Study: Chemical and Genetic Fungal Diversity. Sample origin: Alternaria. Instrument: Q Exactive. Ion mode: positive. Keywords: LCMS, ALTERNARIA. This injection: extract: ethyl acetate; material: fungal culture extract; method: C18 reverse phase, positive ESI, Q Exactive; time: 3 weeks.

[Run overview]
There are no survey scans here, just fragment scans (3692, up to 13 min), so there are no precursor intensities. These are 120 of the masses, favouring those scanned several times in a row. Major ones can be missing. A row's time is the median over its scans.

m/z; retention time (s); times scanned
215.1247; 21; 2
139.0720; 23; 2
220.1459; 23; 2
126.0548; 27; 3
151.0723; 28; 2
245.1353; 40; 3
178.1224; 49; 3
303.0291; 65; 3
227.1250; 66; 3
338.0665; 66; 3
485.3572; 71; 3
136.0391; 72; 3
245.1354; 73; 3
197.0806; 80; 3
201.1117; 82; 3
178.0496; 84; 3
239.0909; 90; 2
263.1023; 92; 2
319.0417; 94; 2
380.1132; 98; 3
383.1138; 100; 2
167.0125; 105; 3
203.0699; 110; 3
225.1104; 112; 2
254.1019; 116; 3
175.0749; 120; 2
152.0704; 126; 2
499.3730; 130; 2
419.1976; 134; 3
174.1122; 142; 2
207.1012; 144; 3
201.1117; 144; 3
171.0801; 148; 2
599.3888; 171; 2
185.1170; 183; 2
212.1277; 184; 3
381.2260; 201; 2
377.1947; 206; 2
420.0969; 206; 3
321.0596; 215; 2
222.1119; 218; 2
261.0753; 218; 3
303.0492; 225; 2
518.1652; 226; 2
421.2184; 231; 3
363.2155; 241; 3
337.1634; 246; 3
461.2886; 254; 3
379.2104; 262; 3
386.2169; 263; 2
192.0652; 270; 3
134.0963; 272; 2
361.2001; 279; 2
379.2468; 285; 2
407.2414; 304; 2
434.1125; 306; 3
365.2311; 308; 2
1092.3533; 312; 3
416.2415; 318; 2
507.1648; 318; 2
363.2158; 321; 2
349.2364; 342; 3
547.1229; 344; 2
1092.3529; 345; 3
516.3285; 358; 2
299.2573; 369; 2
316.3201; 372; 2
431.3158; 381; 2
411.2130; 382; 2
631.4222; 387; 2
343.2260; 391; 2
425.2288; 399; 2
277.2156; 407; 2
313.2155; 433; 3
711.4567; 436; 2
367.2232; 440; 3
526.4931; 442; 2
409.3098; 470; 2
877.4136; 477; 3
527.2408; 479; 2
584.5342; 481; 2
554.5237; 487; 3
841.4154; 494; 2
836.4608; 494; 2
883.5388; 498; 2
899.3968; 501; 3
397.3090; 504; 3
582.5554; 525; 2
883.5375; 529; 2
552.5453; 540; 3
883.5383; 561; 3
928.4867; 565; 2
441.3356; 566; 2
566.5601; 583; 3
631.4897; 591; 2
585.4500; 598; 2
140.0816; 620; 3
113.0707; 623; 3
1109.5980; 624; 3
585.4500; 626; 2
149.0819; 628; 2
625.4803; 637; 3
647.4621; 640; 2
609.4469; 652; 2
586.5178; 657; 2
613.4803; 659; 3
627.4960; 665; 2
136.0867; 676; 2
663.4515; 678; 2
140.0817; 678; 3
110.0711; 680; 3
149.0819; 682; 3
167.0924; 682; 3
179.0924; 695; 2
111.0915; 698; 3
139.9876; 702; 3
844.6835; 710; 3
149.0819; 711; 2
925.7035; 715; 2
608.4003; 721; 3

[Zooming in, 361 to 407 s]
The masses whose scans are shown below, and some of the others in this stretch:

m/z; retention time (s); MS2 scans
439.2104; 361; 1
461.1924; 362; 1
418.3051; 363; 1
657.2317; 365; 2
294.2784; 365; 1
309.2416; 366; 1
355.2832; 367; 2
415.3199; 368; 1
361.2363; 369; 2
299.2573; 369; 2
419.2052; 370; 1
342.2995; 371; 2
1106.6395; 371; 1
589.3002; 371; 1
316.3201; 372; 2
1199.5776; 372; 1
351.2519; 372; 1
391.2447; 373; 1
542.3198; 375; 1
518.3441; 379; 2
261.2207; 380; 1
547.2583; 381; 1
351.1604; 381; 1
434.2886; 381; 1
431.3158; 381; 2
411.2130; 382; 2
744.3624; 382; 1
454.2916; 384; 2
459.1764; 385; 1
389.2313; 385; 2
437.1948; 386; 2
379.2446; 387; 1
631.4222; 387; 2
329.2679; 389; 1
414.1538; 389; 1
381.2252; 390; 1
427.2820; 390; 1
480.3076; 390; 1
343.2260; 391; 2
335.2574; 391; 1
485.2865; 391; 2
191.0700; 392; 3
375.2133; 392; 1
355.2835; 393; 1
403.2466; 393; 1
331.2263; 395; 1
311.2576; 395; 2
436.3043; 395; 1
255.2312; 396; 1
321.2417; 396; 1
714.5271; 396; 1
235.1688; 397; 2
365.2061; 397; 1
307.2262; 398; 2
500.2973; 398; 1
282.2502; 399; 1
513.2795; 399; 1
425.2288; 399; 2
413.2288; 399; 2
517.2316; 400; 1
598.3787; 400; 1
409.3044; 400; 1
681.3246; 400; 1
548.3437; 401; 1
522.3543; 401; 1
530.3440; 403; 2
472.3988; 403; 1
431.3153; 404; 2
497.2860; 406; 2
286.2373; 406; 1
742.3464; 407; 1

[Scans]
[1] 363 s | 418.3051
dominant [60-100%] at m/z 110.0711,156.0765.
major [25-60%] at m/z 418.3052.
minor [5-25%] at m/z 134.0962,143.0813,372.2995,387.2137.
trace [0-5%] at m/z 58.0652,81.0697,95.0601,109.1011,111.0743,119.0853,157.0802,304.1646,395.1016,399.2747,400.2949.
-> Likely formula C24H39N3O3 ([M+H]+, ion C24H40N3O3+). Likely class: Carboxylic acids and derivatives.
Fragment ions: 110.0711 C5H8N3+ | 134.0962 C9H12N+ | 143.0813 C6H11N2O2+ | 156.0765 C6H10N3O2+ | 372.2995 C23H38N3O+ | 418.3052 C24H40N3O3+ (precursor)

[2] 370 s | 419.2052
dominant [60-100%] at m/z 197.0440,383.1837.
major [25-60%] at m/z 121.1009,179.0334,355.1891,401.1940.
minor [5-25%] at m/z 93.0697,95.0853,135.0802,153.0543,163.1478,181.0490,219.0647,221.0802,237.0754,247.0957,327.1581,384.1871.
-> Likely formula C23H30O7 ([M+H]+, ion C23H31O7+).
Fragment ions: 93.0697 C7H9+ | 95.0853 C7H11+ | 135.0802 C9H11O+ | 153.0543 C8H9O3+ | 163.1478 C12H19+ | 179.0334 C9H7O4+ | 181.0490 C9H9O4+ | 197.0440 C9H9O5+ | 219.0647 C12H11O4+ | 221.0802 C12H13O4+ | 237.0754 C12H13O5+ | 247.0957 C14H15O4+ | 327.1581 C20H23O4+ | 355.1891 C22H27O4+ | 383.1837 C23H27O5+ | 401.1940 C23H29O6+

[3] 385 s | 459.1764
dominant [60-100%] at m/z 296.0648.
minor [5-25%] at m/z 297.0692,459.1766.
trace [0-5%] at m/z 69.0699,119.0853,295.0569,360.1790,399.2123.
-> Likely formula C26H28O6 ([M+Na]+, ion C26H28NaO6+).
Fragment ions: 296.0648 C15H13NaO5+• | 459.1766 C26H28NaO6+ (precursor)

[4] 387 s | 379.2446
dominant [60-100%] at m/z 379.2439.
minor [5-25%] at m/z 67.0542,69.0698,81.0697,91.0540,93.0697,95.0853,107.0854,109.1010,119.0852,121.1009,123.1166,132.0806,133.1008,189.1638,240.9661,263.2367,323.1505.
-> Likely formula C20H36O5 ([M+Na]+, ion C20H36NaO5+). This scan alone may not settle the call.
Fragment ions: 67.0542 C5H7+ | 69.0698 C5H9+ | 81.0697 C6H9+ | 91.0540 C7H7+ | 93.0697 C7H9+ | 95.0853 C7H11+ | 107.0854 C8H11+ | 109.1010 C8H13+ | 119.0852 C9H11+ | 123.1166 C9H15+ | 133.1008 C10H13+ | 189.1638 C14H21+ | 263.2367 C18H31O+ | 379.2439 C20H36NaO5+ (precursor)

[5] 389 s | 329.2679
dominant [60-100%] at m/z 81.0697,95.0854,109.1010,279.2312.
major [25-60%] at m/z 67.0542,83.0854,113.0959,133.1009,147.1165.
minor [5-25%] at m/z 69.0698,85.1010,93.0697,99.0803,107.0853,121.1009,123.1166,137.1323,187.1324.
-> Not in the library, but it fragments like FA 18:1;O2 offset by +14.0157 = +CH2. 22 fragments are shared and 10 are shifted. Likely C19H36O4, observed as [M+H]+. The formula is firmer than the structure.
Fragment ions: 67.0542 C5H7+ | 69.0698 C5H9+ | 81.0697 C6H9+ | 83.0854 C6H11+ | 85.1010 C6H13+ | 93.0697 C7H9+ | 95.0854 C7H11+ | 99.0803 C6H11O+ | 107.0853 C8H11+ | 109.1010 C8H13+ | 113.0959 C7H13O+ | 123.1166 C9H15+ | 133.1009 C10H13+ | 137.1323 C10H17+ | 147.1165 C11H15+ | 187.1324 C10H19O3+ | 279.2312 C18H31O2+

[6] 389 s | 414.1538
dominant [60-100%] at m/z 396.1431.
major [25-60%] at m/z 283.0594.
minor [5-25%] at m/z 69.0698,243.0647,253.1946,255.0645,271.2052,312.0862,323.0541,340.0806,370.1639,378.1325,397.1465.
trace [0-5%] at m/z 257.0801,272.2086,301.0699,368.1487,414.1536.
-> Tentative composition C22H24NO7+.
Fragment ions: 69.0698 C5H9+ | 243.0647 C14H11O4+ | 255.0645 C15H11O4+ | 257.0801 C15H13O4+ | 283.0594 C16H11O5+ | 301.0699 C16H13O6+ | 312.0862 C17H14NO5+ | 340.0806 C18H14NO6+ | 368.1487 C21H22NO5+ | 370.1639 C21H24NO5+ | 378.1325 C22H20NO5+ | 396.1431 C22H22NO6+ | 414.1536 C22H24NO7+ (precursor)

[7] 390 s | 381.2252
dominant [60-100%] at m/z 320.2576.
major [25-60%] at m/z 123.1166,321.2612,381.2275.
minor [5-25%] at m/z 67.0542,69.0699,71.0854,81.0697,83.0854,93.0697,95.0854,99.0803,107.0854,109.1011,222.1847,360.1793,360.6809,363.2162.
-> Tentative composition C21H33O6+.

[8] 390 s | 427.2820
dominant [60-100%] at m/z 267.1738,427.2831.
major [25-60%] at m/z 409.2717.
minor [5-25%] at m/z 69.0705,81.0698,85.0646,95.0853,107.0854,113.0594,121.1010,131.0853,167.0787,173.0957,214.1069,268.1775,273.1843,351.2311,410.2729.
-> Likely formula C27H38O4 ([M+H]+, ion C27H39O4+). Likely class: Steroids and steroid derivatives.
Fragment ions: 69.0705 C5H9+ | 81.0698 C6H9+ | 85.0646 C5H9O+ | 95.0853 C7H11+ | 107.0854 C8H11+ | 113.0594 C6H9O2+ | 131.0853 C10H11+ | 173.0957 C12H13O+ | 267.1738 C19H23O+ | 273.1843 C18H25O2+ | 351.2311 C24H31O2+ | 409.2717 C27H37O3+ | 427.2831 C27H39O4+ (precursor)

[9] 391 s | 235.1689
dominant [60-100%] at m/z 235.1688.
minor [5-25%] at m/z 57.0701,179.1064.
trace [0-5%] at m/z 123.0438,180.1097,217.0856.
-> [M+H]+ of C15H22O2, probably 3,5-Ditert-butyl-4-hydroxybenzaldehyde, CC(C)(C)c1cc(C=O)cc(C(C)(C)C)c1O.
Fragment ions: 57.0701 C4H9+ | 123.0438 C7H7O2+ | 179.1064 C11H15O2+ | 235.1688 C15H23O2+ (precursor)
Chance of each structure for C15H22O2 [M+H]+: 3,5-Ditert-butyl-4-hydroxybenzaldehyde, CC(C)(C)c1cc(C=O)cc(C(C)(C)C)c1O 0.88 | 3,5-Di-tert-butylsalicylaldehyde, CC(C)(C)c1cc(C=O)c(O)c(C(C)(C)C)c1 0.06 | other 0.06

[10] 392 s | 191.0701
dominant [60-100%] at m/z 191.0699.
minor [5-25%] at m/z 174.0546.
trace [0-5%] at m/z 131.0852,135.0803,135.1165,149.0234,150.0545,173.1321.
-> Probably not a sample metabolite as such: calcium adduct ion, CaC5H15N2O3+.

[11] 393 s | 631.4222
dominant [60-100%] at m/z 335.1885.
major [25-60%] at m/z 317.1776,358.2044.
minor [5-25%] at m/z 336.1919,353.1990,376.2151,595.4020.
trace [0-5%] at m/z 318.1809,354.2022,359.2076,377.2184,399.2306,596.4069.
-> Tentative formulas, best first: C36H60N2O5P+, score 0.10. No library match.

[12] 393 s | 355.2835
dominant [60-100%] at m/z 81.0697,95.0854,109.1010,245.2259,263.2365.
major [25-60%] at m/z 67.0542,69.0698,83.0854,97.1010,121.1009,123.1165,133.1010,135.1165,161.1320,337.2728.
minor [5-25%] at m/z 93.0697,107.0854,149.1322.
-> Likely formula C21H38O4 ([M+H]+, ion C21H39O4+).
Fragment ions: 67.0542 C5H7+ | 69.0698 C5H9+ | 81.0697 C6H9+ | 83.0854 C6H11+ | 93.0697 C7H9+ | 95.0854 C7H11+ | 97.1010 C7H13+ | 107.0854 C8H11+ | 109.1010 C8H13+ | 123.1165 C9H15+ | 133.1010 C10H13+ | 135.1165 C10H15+ | 149.1322 C11H17+ | 161.1320 C12H17+ | 245.2259 C18H29+ | 263.2365 C18H31O+ | 337.2728 C21H37O3+

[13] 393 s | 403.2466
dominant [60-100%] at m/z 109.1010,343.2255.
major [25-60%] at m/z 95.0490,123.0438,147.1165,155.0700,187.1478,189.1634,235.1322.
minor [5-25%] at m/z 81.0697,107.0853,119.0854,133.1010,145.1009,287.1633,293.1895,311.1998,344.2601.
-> Likely formula C24H34O5 ([M+H]+, ion C24H35O5+). Likely class: Prenol lipids.
Fragment ions: 81.0697 C6H9+ | 95.0490 C6H7O+ | 107.0853 C8H11+ | 109.1010 C8H13+ | 119.0854 C9H11+ | 123.0438 C7H7O2+ | 133.1010 C10H13+ | 145.1009 C11H13+ | 147.1165 C11H15+ | 155.0700 C8H11O3+ | 187.1478 C14H19+ | 189.1634 C14H21+ | 235.1322 C14H19O3+ | 287.1633 C18H23O3+ | 293.1895 C21H25O+ | 311.1998 C21H27O2+ | 343.2255 C22H31O3+

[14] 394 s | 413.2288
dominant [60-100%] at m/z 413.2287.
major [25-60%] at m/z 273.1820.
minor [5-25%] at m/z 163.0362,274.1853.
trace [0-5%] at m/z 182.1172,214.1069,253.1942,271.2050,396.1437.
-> Tentatively Tricycloalternarene D, CC(=O)COC(C)CCCC(C)C1=CCC2(C)OC3=C(CC12)C(=O)C(O)CC3 or a related isomer (C23H34O5, [M+Na]+).
Fragment ions: 163.0362 C7H8NaO3+ | 273.1820 C16H26NaO2+ | 413.2287 C23H34NaO5+ (precursor)
Chance of each structure for C23H34O5 [M+Na]+: Tricycloalternarene D, CC(=O)COC(C)CCCC(C)C1=CCC2(C)OC3=C(CC12)C(=O)C(O)CC3 0.42 | CC(=O)OCC(C)CCCC(C)C1=CCC2(C)OC3=C(CC12)C(=O)C(O)CC3 0.10 | other 0.48

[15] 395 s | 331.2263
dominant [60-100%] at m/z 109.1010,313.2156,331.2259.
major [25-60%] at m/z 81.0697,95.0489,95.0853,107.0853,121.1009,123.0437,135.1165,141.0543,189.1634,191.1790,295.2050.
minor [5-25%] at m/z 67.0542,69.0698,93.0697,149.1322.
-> Likely formula C21H30O3 ([M+H]+, ion C21H31O3+). Likely class: Prenol lipids.
Fragment ions: 67.0542 C5H7+ | 69.0698 C5H9+ | 81.0697 C6H9+ | 93.0697 C7H9+ | 95.0489 C6H7O+ | 95.0853 C7H11+ | 107.0853 C8H11+ | 109.1010 C8H13+ | 123.0437 C7H7O2+ | 135.1165 C10H15+ | 141.0543 C7H9O3+ | 149.1322 C11H17+ | 189.1634 C14H21+ | 191.1790 C14H23+ | 295.2050 C21H27O+ | 313.2156 C21H29O2+ | 331.2259 C21H31O3+ (precursor)

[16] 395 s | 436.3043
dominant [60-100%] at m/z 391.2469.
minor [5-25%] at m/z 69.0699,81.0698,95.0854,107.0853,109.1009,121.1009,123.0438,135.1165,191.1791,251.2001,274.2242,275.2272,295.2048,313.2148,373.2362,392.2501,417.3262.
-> Likely formula C25H38O5 ([M+NH4]+, ion C25H42NO5+).
Fragment ions: 69.0699 C5H9+ | 81.0698 C6H9+ | 95.0854 C7H11+ | 107.0853 C8H11+ | 109.1009 C8H13+ | 123.0438 C7H7O2+ | 135.1165 C10H15+ | 191.1791 C14H23+ | 251.2001 C16H27O2+ | 373.2362 C23H33O4+ | 391.2469 C23H35O5+

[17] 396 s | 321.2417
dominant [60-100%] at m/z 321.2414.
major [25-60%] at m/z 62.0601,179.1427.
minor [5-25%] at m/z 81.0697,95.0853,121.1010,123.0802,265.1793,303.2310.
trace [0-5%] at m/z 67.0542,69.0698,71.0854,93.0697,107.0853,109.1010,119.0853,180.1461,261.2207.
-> Tentatively the lipid FA 20:4;O (C20H32O3, [M+H]+).
Fragment ions: 67.0542 C5H7+ | 69.0698 C5H9+ | 71.0854 C5H11+ | 81.0697 C6H9+ | 93.0697 C7H9+ | 95.0853 C7H11+ | 107.0853 C8H11+ | 109.1010 C8H13+ | 119.0853 C9H11+ | 123.0802 C8H11O+ | 179.1427 C12H19O+ | 261.2207 C18H29O+ | 265.1793 C16H25O3+ | 303.2310 C20H31O2+ | 321.2414 C20H33O3+ (precursor)

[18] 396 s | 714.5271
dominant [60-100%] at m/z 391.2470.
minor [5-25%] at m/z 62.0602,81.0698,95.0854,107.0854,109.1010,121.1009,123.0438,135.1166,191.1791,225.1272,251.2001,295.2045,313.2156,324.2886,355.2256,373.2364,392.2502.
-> By mass alone: 135.1166 C10H15+, 123.0438 C7H7O2+, 109.1010 C8H13+, 107.0854 C8H11+, 95.0854 C7H11+, 81.0698 C6H9+, 62.0602 C2H8NO+. Tentative formulas, best first: C43H72NO7+, score 0.16; C36H77NO10P+, score 0.11. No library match.

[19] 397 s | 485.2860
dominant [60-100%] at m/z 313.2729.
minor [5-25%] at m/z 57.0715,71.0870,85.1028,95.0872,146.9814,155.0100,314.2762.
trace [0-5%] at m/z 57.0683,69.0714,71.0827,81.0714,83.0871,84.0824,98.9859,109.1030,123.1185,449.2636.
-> Tentatively the lipid LPG 16:0 (C22H45O9P, [M+H]+). This scan alone may not settle the call.
Fragment ions: 155.0100 C3H8O5P+ | 313.2729 C19H37O3+

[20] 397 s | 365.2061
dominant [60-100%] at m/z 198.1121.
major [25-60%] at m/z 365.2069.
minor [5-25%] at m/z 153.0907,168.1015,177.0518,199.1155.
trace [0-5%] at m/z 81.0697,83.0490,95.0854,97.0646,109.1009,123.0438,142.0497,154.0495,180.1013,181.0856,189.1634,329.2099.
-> Elutes with scan 17, and the two masses fit one molecule, C20H32O3, as [M+H]+ there and [M+2Na-H]+ here. Without that clue: By mass alone: 153.0907 C9H13O2+. Tentative formulas, best first: C19H29N2O5+, score 0.27. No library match.

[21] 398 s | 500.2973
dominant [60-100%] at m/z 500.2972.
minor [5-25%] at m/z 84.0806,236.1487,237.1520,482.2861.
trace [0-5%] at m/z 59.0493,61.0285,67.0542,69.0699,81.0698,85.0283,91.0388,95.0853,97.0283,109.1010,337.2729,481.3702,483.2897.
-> Precursor loses H2O to 482.2861. By mass alone: 109.1010 C8H13+, 97.0283 C5H5O2+, 95.0853 C7H11+, 91.0388 C3H7O3+, 85.0283 C4H5O2+, 84.0806 C5H10N+, 81.0698 C6H9+, 69.0699 C5H9+, 67.0542 C5H7+, 61.0285 C2H5O2+, 59.0493 C3H7O+. Possible markers: 84.0806 (lysine or pipecolate immonium). No formula scored well. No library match.

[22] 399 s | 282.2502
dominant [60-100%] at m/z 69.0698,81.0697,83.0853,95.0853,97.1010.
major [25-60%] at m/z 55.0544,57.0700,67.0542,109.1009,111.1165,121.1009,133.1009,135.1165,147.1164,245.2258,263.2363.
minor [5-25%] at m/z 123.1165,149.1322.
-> Ion formula C18H33O2+; adduct and structure open. What was isolated is the M+1 isotope of that ion.

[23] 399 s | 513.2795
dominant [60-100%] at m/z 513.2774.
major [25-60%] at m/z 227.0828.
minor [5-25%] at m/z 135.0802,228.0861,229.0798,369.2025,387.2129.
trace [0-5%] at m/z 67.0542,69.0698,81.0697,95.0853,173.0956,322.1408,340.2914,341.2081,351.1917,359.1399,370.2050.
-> By mass alone: 135.0802 C9H11O+, 95.0853 C7H11+, 81.0697 C6H9+, 69.0698 C5H9+, 67.0542 C5H7+. No formula scored well. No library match.

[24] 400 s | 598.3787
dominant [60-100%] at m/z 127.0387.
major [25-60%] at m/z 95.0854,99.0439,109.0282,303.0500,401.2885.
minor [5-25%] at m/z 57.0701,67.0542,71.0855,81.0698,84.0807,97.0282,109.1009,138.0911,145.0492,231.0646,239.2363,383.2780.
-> Likely formula C28H52O12 ([M+NH4]+, ion C28H56NO12+).
Fragment ions: 57.0701 C4H9+ | 67.0542 C5H7+ | 71.0855 C5H11+ | 81.0698 C6H9+ | 95.0854 C7H11+ | 97.0282 C5H5O2+ | 99.0439 C5H7O2+ | 109.0282 C6H5O2+ | 109.1009 C8H13+ | 127.0387 C6H7O3+ | 145.0492 C6H9O4+ | 231.0646 C13H11O4+ | 239.2363 C16H31O+ | 401.2885 C22H41O6+

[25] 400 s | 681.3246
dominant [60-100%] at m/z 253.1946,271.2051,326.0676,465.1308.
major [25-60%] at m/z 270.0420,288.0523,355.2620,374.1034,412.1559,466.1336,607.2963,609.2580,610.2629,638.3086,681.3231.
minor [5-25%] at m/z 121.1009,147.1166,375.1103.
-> By mass alone: 147.1166 C11H15+. No formula scored well. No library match.

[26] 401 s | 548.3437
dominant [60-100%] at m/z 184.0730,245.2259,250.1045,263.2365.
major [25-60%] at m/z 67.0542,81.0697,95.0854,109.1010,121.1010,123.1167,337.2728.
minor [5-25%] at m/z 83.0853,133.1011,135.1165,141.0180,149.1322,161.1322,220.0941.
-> By mass alone: 161.1322 C12H17+, 149.1322 C11H17+, 141.0180 C6H5O4+, 135.1165 C10H15+, 133.1011 C10H13+, 123.1167 C9H15+, 109.1010 C8H13+, 95.0854 C7H11+, 83.0853 C6H11+, 81.0697 C6H9+, 67.0542 C5H7+. No formula scored well. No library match.

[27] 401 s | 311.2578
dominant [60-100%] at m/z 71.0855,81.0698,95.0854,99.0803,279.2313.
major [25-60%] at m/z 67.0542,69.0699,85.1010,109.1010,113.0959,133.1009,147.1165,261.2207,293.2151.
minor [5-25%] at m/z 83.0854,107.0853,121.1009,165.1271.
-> Tentatively the lipid FA 18:2;O methyl ester (C19H34O3, [M+H]+).
Fragment ions: 67.0542 C5H7+ | 69.0699 C5H9+ | 71.0855 C5H11+ | 81.0698 C6H9+ | 83.0854 C6H11+ | 85.1010 C6H13+ | 95.0854 C7H11+ | 99.0803 C6H11O+ | 107.0853 C8H11+ | 109.1010 C8H13+ | 113.0959 C7H13O+ | 133.1009 C10H13+ | 147.1165 C11H15+ | 165.1271 C11H17O+ | 261.2207 C18H29O+ | 279.2313 C18H31O2+

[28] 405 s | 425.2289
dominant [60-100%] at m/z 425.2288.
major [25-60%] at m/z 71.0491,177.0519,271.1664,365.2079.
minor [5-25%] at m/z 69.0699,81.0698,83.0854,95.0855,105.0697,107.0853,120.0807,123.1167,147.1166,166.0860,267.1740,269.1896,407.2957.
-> Precursor loses C2H4O2 to 365.2079. By mass alone: 166.0860 C9H12NO2+, 147.1166 C11H15+, 123.1167 C9H15+, 120.0807 C8H10N+, 107.0853 C8H11+, 105.0697 C8H9+, 95.0855 C7H11+, 83.0854 C6H11+, 81.0698 C6H9+, 71.0491 C4H7O+, 69.0699 C5H9+. Possible markers: 120.0807 (phenylalanine immonium). Tentative formulas, best first: C24H34NaO5+, score 0.10. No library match.

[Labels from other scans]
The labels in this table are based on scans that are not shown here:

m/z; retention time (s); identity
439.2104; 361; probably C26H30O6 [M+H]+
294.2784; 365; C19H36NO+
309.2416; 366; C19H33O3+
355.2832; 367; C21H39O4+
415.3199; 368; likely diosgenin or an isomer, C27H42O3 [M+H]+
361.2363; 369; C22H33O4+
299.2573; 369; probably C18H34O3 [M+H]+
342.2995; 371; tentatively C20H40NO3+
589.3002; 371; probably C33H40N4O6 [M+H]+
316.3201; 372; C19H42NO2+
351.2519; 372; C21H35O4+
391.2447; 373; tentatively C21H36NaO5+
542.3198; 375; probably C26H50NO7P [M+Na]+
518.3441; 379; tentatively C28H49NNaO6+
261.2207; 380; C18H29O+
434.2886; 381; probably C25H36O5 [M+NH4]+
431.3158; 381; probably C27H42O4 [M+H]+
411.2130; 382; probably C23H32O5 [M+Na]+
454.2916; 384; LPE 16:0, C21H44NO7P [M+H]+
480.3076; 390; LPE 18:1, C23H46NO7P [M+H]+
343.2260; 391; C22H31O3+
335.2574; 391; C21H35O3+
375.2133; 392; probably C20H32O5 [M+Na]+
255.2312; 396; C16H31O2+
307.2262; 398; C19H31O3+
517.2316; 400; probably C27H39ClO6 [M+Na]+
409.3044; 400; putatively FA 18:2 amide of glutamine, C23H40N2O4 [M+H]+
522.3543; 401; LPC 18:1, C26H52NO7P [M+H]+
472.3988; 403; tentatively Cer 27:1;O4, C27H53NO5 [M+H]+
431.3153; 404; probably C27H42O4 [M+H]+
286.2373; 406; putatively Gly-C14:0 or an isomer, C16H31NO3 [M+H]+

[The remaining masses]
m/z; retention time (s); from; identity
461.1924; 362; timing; probably [M+Na]+ of the molecule that gives 439.2104 (C26H30O6)
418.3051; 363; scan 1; probably C24H39N3O3 [M+H]+
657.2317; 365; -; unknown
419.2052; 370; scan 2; probably C23H30O7 [M+H]+
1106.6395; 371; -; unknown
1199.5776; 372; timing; probably [2M+Na]+ of the molecule that gives 589.3002 (C33H40N4O6)
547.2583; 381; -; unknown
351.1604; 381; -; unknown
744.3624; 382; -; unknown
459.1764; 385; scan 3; probably C26H28O6 [M+Na]+
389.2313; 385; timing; probably [M+H]+ of the molecule that gives 411.2130 (C23H32O5)
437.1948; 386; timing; probably [M+H]+ of the molecule that gives 459.1764 (C26H28O6)
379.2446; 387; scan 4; probably C20H36O5 [M+Na]+
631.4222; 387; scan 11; unknown
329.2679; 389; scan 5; probably C19H36O4 [M+H]+
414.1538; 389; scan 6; tentatively C22H24NO7+
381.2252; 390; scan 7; tentatively C21H33O6+
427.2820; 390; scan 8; probably C27H38O4 [M+H]+
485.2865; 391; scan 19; tentatively LPG 16:0, C22H45O9P [M+H]+
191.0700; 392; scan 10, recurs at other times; probably a calcium adduct ion (perhaps background, or a peak's tail)
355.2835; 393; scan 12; probably C21H38O4 [M+H]+
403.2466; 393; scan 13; probably C24H34O5 [M+H]+
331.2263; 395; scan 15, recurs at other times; probably C21H30O3 [M+H]+ (perhaps background, or a peak's tail)
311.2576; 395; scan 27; tentatively FA 18:2;O methyl ester, C19H34O3 [M+H]+
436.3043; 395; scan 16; probably C25H38O5 [M+NH4]+
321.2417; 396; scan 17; tentatively FA 20:4;O, C20H32O3 [M+H]+
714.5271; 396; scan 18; unknown
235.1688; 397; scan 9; likely 3,5-Ditert-butyl-4-hydroxybenzaldehyde, C15H22O2 [M+H]+, usually a lab contaminant
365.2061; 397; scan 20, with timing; probably [M+2Na-H]+ of the molecule that gives 321.2417 (tentatively FA 20:4;O)
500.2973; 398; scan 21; unknown
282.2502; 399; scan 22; perhaps an isotope peak of C18H33O2+
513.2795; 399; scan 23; unknown
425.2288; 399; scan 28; unknown
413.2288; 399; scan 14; tentatively Tricycloalternarene D or an isomer, C23H34O5 [M+Na]+
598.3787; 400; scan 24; probably C28H52O12 [M+NH4]+
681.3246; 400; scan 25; unknown
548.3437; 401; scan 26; unknown
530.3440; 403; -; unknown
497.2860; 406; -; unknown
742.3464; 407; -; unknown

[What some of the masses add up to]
- At 361 s, 2 masses probably come from one molecule, C26H30O6: 439.2104 [M+H]+ and 461.1924 [M+Na]+.
- At 371 s, 2 masses probably come from one molecule, C33H40N4O6: 589.3002 [M+H]+ and 1199.5776 [2M+Na]+.
- At 382 s, 2 masses probably come from one molecule, C23H32O5: 411.2130 [M+Na]+ and 389.2313 [M+H]+.
- At 385 s, 2 masses probably come from one molecule, C26H28O6: 459.1764 [M+Na]+ and 437.1948 [M+H]+.
- At 396 s, 2 masses probably come from one molecule, tentatively FA 20:4;O (C20H32O3): 321.2417 [M+H]+ and 365.2061 [M+2Na-H]+.